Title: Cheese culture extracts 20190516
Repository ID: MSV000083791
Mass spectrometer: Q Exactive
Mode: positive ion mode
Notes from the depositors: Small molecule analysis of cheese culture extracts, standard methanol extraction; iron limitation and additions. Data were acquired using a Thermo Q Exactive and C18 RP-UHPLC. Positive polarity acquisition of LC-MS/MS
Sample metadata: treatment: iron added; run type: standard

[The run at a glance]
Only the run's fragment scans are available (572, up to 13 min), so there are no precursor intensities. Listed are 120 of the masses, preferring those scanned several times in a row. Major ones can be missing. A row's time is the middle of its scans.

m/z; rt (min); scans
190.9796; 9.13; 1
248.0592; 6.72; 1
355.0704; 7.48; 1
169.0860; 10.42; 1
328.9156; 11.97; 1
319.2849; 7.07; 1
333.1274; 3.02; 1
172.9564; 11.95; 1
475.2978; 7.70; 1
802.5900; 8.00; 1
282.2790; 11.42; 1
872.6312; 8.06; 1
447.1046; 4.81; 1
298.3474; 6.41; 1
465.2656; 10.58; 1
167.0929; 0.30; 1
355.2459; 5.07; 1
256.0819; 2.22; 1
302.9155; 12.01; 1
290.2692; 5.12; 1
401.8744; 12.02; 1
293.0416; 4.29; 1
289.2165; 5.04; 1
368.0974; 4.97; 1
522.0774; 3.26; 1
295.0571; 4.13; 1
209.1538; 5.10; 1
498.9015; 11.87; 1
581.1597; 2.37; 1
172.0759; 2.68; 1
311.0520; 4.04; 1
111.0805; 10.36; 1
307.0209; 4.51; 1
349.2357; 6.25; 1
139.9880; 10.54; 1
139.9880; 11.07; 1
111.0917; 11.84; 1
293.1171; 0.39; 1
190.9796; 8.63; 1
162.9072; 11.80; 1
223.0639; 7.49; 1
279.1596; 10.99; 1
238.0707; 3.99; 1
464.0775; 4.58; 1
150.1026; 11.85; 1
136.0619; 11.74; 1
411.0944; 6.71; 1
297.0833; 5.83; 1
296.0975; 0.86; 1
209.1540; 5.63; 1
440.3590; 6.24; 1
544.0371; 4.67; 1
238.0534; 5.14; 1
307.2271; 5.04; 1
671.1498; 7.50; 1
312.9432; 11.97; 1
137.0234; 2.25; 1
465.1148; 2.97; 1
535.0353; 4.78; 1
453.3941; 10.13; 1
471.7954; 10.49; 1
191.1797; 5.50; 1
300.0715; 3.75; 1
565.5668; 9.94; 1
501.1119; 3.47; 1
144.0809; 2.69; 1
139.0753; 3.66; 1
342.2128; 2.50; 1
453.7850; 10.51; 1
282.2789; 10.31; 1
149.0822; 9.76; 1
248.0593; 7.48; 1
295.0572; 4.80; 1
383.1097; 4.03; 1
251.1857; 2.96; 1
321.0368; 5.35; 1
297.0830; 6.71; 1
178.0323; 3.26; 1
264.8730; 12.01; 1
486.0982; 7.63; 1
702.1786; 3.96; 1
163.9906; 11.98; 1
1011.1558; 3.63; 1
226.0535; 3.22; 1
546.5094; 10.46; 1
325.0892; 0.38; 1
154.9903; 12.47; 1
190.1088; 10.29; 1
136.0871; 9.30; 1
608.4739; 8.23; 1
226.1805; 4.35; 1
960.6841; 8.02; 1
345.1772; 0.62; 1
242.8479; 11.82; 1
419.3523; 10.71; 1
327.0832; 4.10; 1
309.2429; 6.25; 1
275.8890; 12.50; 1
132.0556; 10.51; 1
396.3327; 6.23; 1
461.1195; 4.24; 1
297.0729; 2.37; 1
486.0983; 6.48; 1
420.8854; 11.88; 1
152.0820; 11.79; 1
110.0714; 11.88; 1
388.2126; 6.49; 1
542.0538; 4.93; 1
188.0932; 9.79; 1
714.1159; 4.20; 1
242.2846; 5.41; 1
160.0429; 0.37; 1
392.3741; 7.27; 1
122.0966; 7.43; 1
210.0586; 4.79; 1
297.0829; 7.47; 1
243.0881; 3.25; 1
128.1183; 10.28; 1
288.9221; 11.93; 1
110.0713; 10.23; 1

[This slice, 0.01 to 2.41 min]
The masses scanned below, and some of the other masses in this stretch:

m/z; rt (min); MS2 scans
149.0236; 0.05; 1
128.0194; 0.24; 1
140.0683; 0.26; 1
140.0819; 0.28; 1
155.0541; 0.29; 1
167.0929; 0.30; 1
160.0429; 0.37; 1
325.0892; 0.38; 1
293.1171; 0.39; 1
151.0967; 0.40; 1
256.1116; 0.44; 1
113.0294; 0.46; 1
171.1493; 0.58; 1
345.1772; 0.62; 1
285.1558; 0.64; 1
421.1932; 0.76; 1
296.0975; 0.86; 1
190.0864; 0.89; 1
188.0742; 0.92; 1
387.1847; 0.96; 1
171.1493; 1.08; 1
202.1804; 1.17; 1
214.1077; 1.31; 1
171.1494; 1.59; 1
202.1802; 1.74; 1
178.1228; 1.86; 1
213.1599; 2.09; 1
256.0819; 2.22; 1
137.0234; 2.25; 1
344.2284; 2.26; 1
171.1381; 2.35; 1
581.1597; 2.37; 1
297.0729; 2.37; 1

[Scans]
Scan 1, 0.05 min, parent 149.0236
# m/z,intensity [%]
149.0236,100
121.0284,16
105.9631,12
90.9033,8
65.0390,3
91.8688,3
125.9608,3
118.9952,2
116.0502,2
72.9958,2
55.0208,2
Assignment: Composition C8H5O3+; not identified further.

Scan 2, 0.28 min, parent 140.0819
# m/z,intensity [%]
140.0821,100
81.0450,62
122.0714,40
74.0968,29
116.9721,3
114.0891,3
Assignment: [M+H]+ of C6H9N3O, probably 4-Amino-5-hydroxymethyl-2-methylpyrimidine, Cc1ncc(CO)c(=N)[nH]1. Likely class: Diazines.
Peaks: 140.0821 C6H10N3O+ precursor; 122.0714 C6H8N3+ (H2O lost); 81.0450 C4H5N2+ (C2H5NO lost)
Chance of each structure for C6H9N3O [M+H]+: 4-Amino-5-hydroxymethyl-2-methylpyrimidine, Cc1ncc(CO)c(=N)[nH]1: 78%; other: 22%

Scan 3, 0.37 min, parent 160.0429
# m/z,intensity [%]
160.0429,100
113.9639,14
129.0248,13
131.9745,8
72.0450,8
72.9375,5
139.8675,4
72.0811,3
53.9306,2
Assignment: By mass alone: 72.0811 C4H10N+, 72.0450 C3H6NO+.

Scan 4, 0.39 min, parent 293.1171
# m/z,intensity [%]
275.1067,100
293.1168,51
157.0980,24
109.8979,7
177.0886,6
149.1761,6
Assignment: Tentative formulas, best first: C19H17O3+, score 0.92. The first would be C19H16O3 as [M+H]+. Precursor loses H2O to 275.1067.

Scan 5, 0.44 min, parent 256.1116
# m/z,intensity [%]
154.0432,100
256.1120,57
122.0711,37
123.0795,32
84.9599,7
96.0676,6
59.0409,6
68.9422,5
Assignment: Ion C11H18N3O2S+, likely [M+H]+ of C11H17N3O2S; structure open. Likely class: Diazines.
Peaks: 256.1120 C11H18N3O2S+ precursor; 154.0432 C6H8N3S+; 123.0795 C6H9N3+•; 122.0711 C6H8N3+

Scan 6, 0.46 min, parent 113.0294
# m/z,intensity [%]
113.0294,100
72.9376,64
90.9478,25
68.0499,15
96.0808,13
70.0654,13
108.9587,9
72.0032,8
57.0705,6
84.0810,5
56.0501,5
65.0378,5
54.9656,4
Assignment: By mass alone: 68.0499 C4H6N+.

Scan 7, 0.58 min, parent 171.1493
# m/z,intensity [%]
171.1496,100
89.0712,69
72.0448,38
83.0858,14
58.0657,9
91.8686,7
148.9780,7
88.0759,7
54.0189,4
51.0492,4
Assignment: Ion C9H19N2O+, likely [M+H]+ of C9H18N2O; structure open.
Peaks: 171.1496 C9H19N2O+ precursor; 89.0712 C3H9N2O+ (C6H10 lost); 88.0759 C4H10NO+ (C5H9N lost); 83.0858 C6H11+ (C3H8N2O lost); 72.0448 C3H6NO+ (C6H13N lost); 58.0657 C3H8N+
Chance of each structure for C9H18N2O [M+H]+: 3-Cyclohexyl-1,1-dimethylurea, CN(C)C(=O)NC1CCCCC1: 14%; other: 86%

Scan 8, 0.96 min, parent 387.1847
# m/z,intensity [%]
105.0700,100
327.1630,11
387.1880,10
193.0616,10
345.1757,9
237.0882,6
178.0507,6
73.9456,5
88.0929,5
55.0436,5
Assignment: Precursor loses C2H4O2 to 327.1630. By mass alone: 105.0700 C8H9+.

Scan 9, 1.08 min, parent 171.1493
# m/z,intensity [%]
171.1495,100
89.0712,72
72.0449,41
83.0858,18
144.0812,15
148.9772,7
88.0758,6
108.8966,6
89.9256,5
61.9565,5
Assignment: Ion C9H19N2O+, likely [M+H]+ of C9H18N2O; structure open.
Peaks: 171.1495 C9H19N2O+ precursor; 89.0712 C3H9N2O+ (C6H10 lost); 88.0758 C4H10NO+ (C5H9N lost); 83.0858 C6H11+ (C3H8N2O lost); 72.0449 C3H6NO+ (C6H13N lost)
Chance of each structure for C9H18N2O [M+H]+: 3-Cyclohexyl-1,1-dimethylurea, CN(C)C(=O)NC1CCCCC1: 14%; other: 86%

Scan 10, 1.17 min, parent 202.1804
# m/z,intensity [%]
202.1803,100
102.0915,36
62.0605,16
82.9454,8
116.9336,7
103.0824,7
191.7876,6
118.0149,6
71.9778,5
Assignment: [M+H]+ of C11H23NO2, probably 4-Hydroxy-1-(2-hydroxyethyl)-2,2,6,6-tetramethylpiperidine, CC1(C)CC(O)CC(C)(C)N1CCO.
Peaks: 202.1803 C11H24NO2+ precursor; 102.0915 C5H12NO+; 62.0605 C2H8NO+
Chance of each structure for C11H23NO2 [M+H]+: 4-Hydroxy-1-(2-hydroxyethyl)-2,2,6,6-tetramethylpiperidine, CC1(C)CC(O)CC(C)(C)N1CCO: 82%; other: 18%

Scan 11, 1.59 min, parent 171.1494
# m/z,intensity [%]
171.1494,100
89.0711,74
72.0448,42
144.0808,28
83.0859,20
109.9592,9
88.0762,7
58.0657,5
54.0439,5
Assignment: Ion C9H19N2O+, likely [M+H]+ of C9H18N2O; structure open.
Peaks: 171.1494 C9H19N2O+ precursor; 89.0711 C3H9N2O+ (C6H10 lost); 88.0762 C4H10NO+ (C5H9N lost); 83.0859 C6H11+ (C3H8N2O lost); 72.0448 C3H6NO+ (C6H13N lost); 58.0657 C3H8N+
Chance of each structure for C9H18N2O [M+H]+: 3-Cyclohexyl-1,1-dimethylurea, CN(C)C(=O)NC1CCCCC1: 13%; other: 87%

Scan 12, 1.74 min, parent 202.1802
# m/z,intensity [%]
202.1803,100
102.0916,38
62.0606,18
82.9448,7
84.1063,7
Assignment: [M+H]+ of C11H23NO2, probably 4-Hydroxy-1-(2-hydroxyethyl)-2,2,6,6-tetramethylpiperidine, CC1(C)CC(O)CC(C)(C)N1CCO.
Peaks: 202.1803 C11H24NO2+ precursor; 102.0916 C5H12NO+; 62.0606 C2H8NO+
Chance of each structure for C11H23NO2 [M+H]+: 4-Hydroxy-1-(2-hydroxyethyl)-2,2,6,6-tetramethylpiperidine, CC1(C)CC(O)CC(C)(C)N1CCO: 81%; 1-(methoxymethyl)-2,2,6,6-tetramethylpiperidin-4-ol, COCN1C(C)(C)CC(O)CC1(C)C: 4%; other: 15%

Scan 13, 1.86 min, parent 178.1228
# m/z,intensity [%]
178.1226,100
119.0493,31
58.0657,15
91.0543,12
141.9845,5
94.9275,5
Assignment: Ion C11H16NO+, likely [M+H]+ of C11H15NO; structure open.
Peaks: 178.1226 C11H16NO+ precursor; 119.0493 C8H7O+ (C3H9N lost); 91.0543 C7H7+ (C4H9NO lost); 58.0657 C3H8N+
Chance of each structure for C11H16NO [M]+: trimethyl(phenacyl)azanium, C[N+](C)(C)CC(=O)c1ccccc1: 14%; (3-formylphenyl)methyl-trimethylazanium, C[N+](C)(C)Cc1cccc(C=O)c1: 4%; [(E)-2-(4-hydroxyphenyl)ethenyl]-trimethylazanium, C[N+](C)(C)C=Cc1ccc(O)cc1: 4%; other: 78%

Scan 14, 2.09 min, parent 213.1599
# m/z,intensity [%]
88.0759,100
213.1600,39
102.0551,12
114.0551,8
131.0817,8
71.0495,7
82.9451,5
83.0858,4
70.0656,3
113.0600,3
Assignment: Composition C11H21N2O2+; not identified further.
Peaks: 213.1600 C11H21N2O2+ precursor; 131.0817 C5H11N2O2+ (C6H10 lost); 114.0551 C5H8NO2+ (C6H13N lost); 102.0551 C4H8NO2+; 88.0759 C4H10NO+; 71.0495 C4H7O+

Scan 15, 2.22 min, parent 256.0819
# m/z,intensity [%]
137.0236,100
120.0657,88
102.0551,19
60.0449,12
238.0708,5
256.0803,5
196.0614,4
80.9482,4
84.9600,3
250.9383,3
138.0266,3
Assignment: [M+H]+, C11H13NO6, COC(=O)C(CO)N=C(O)c1cccc(O)c1O, methyl 2-[(2,3-dihydroxybenzoyl)amino]-3-hydroxypropanoate [level 2].
Peaks: 256.0803 C11H14NO6+ precursor; 238.0708 C11H12NO5+ (H2O lost); 137.0236 C7H5O3+; 120.0657 C4H10NO3+; 102.0551 C4H8NO2+; 60.0449 C2H6NO+

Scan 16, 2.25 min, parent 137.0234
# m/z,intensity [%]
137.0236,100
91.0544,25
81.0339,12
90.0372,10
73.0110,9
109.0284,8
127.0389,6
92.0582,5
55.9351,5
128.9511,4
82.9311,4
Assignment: Composition C7H5O3+; not identified further.

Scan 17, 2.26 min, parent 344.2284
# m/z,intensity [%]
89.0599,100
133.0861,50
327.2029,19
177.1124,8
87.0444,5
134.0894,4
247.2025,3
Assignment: [M+NH4]+ of C14H30O8: heptaethylene glycol, OCCOCCOCCOCCOCCOCCOCCO. Likely class: Organooxygen compounds.
Peaks: 327.2029 C14H31O8+ (NH3 lost); 177.1124 C8H17O4+ (piece *CCOCCOCCOCCO); 133.0861 C6H13O3+ (piece *CCOCCOCCO); 89.0599 C4H9O2+ (piece *CCOCCO); 87.0444 C4H7O2+
Chance of each structure for C14H30O8 [M+NH4]+: heptaethylene glycol, OCCOCCOCCOCCOCCOCCOCCO: 96%; other: 4%

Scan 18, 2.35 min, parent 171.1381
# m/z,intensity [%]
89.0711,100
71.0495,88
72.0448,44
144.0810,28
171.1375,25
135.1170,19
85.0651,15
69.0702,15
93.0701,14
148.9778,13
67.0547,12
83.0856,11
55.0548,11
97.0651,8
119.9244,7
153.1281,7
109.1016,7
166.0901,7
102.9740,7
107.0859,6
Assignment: Composition C10H19O2+; not identified further.

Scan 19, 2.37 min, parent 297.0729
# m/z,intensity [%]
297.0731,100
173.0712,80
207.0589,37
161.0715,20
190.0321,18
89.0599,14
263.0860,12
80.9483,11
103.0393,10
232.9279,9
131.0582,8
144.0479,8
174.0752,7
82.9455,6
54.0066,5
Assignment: Best ion formula, uncertain: C13H17N2O2S2+.
Peaks: 297.0731 C13H17N2O2S2+ precursor; 263.0860 C13H15N2O2S+ (H2S lost); 207.0589 C10H11N2OS+ (C3H6OS lost); 190.0321 C10H8NOS+; 173.0712 C10H9N2O+; 161.0715 C9H9N2O+; 144.0479 C6H10NOS+
Chance of each structure for C13H16N2O2S2 [M+H]+: OCC1CSC(C2CSC(c3ccccc3O)=N2)N1: 26%; other: 74%

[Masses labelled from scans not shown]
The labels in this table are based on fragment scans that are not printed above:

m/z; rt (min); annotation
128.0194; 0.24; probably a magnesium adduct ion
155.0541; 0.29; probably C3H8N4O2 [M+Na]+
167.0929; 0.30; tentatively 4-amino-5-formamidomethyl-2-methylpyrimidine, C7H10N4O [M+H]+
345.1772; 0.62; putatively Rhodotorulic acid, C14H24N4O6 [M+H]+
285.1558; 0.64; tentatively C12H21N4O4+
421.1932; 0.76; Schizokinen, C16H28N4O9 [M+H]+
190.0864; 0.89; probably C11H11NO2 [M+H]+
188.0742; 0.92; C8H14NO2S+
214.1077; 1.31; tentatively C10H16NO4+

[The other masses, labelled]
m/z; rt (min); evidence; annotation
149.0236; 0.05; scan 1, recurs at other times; probably C8H5O3+ (perhaps background, or a peak's tail)
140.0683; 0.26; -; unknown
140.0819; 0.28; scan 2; likely 4-Amino-5-hydroxymethyl-2-methylpyrimidine, C6H9N3O [M+H]+
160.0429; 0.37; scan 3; unknown
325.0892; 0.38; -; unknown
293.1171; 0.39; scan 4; unknown
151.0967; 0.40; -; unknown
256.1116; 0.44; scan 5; probably C11H17N3O2S [M+H]+
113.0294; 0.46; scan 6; unknown
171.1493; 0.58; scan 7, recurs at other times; probably C9H18N2O [M+H]+ (perhaps background, or a peak's tail)
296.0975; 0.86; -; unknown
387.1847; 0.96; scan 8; unknown
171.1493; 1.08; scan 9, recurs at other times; probably C9H18N2O [M+H]+ (perhaps background, or a peak's tail)
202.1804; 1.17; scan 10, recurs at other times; likely 4-Hydroxy-1-(2-hydroxyethyl)-2,2,6,6-tetramethylpiperidine, C11H23NO2 [M+H]+, usually a lab contaminant (perhaps background, or a peak's tail)
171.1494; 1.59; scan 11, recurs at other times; probably C9H18N2O [M+H]+ (perhaps background, or a peak's tail)
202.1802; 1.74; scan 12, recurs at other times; likely 4-Hydroxy-1-(2-hydroxyethyl)-2,2,6,6-tetramethylpiperidine, C11H23NO2 [M+H]+, usually a lab contaminant (perhaps background, or a peak's tail)
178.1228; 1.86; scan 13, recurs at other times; probably C11H15NO [M+H]+ (perhaps background, or a peak's tail)
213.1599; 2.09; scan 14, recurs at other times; C11H21N2O2+ (perhaps background, or a peak's tail)
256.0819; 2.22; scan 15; putatively methyl 2-[(2,3-dihydroxybenzoyl)amino]-3-hydroxypropanoate, C11H13NO6 [M+H]+
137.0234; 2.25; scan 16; probably C7H5O3+
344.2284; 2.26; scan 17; heptaethylene glycol, C14H30O8 [M+NH4]+, usually a lab contaminant
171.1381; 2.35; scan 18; probably C10H19O2+
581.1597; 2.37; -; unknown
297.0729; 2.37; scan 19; tentatively C13H17N2O2S2+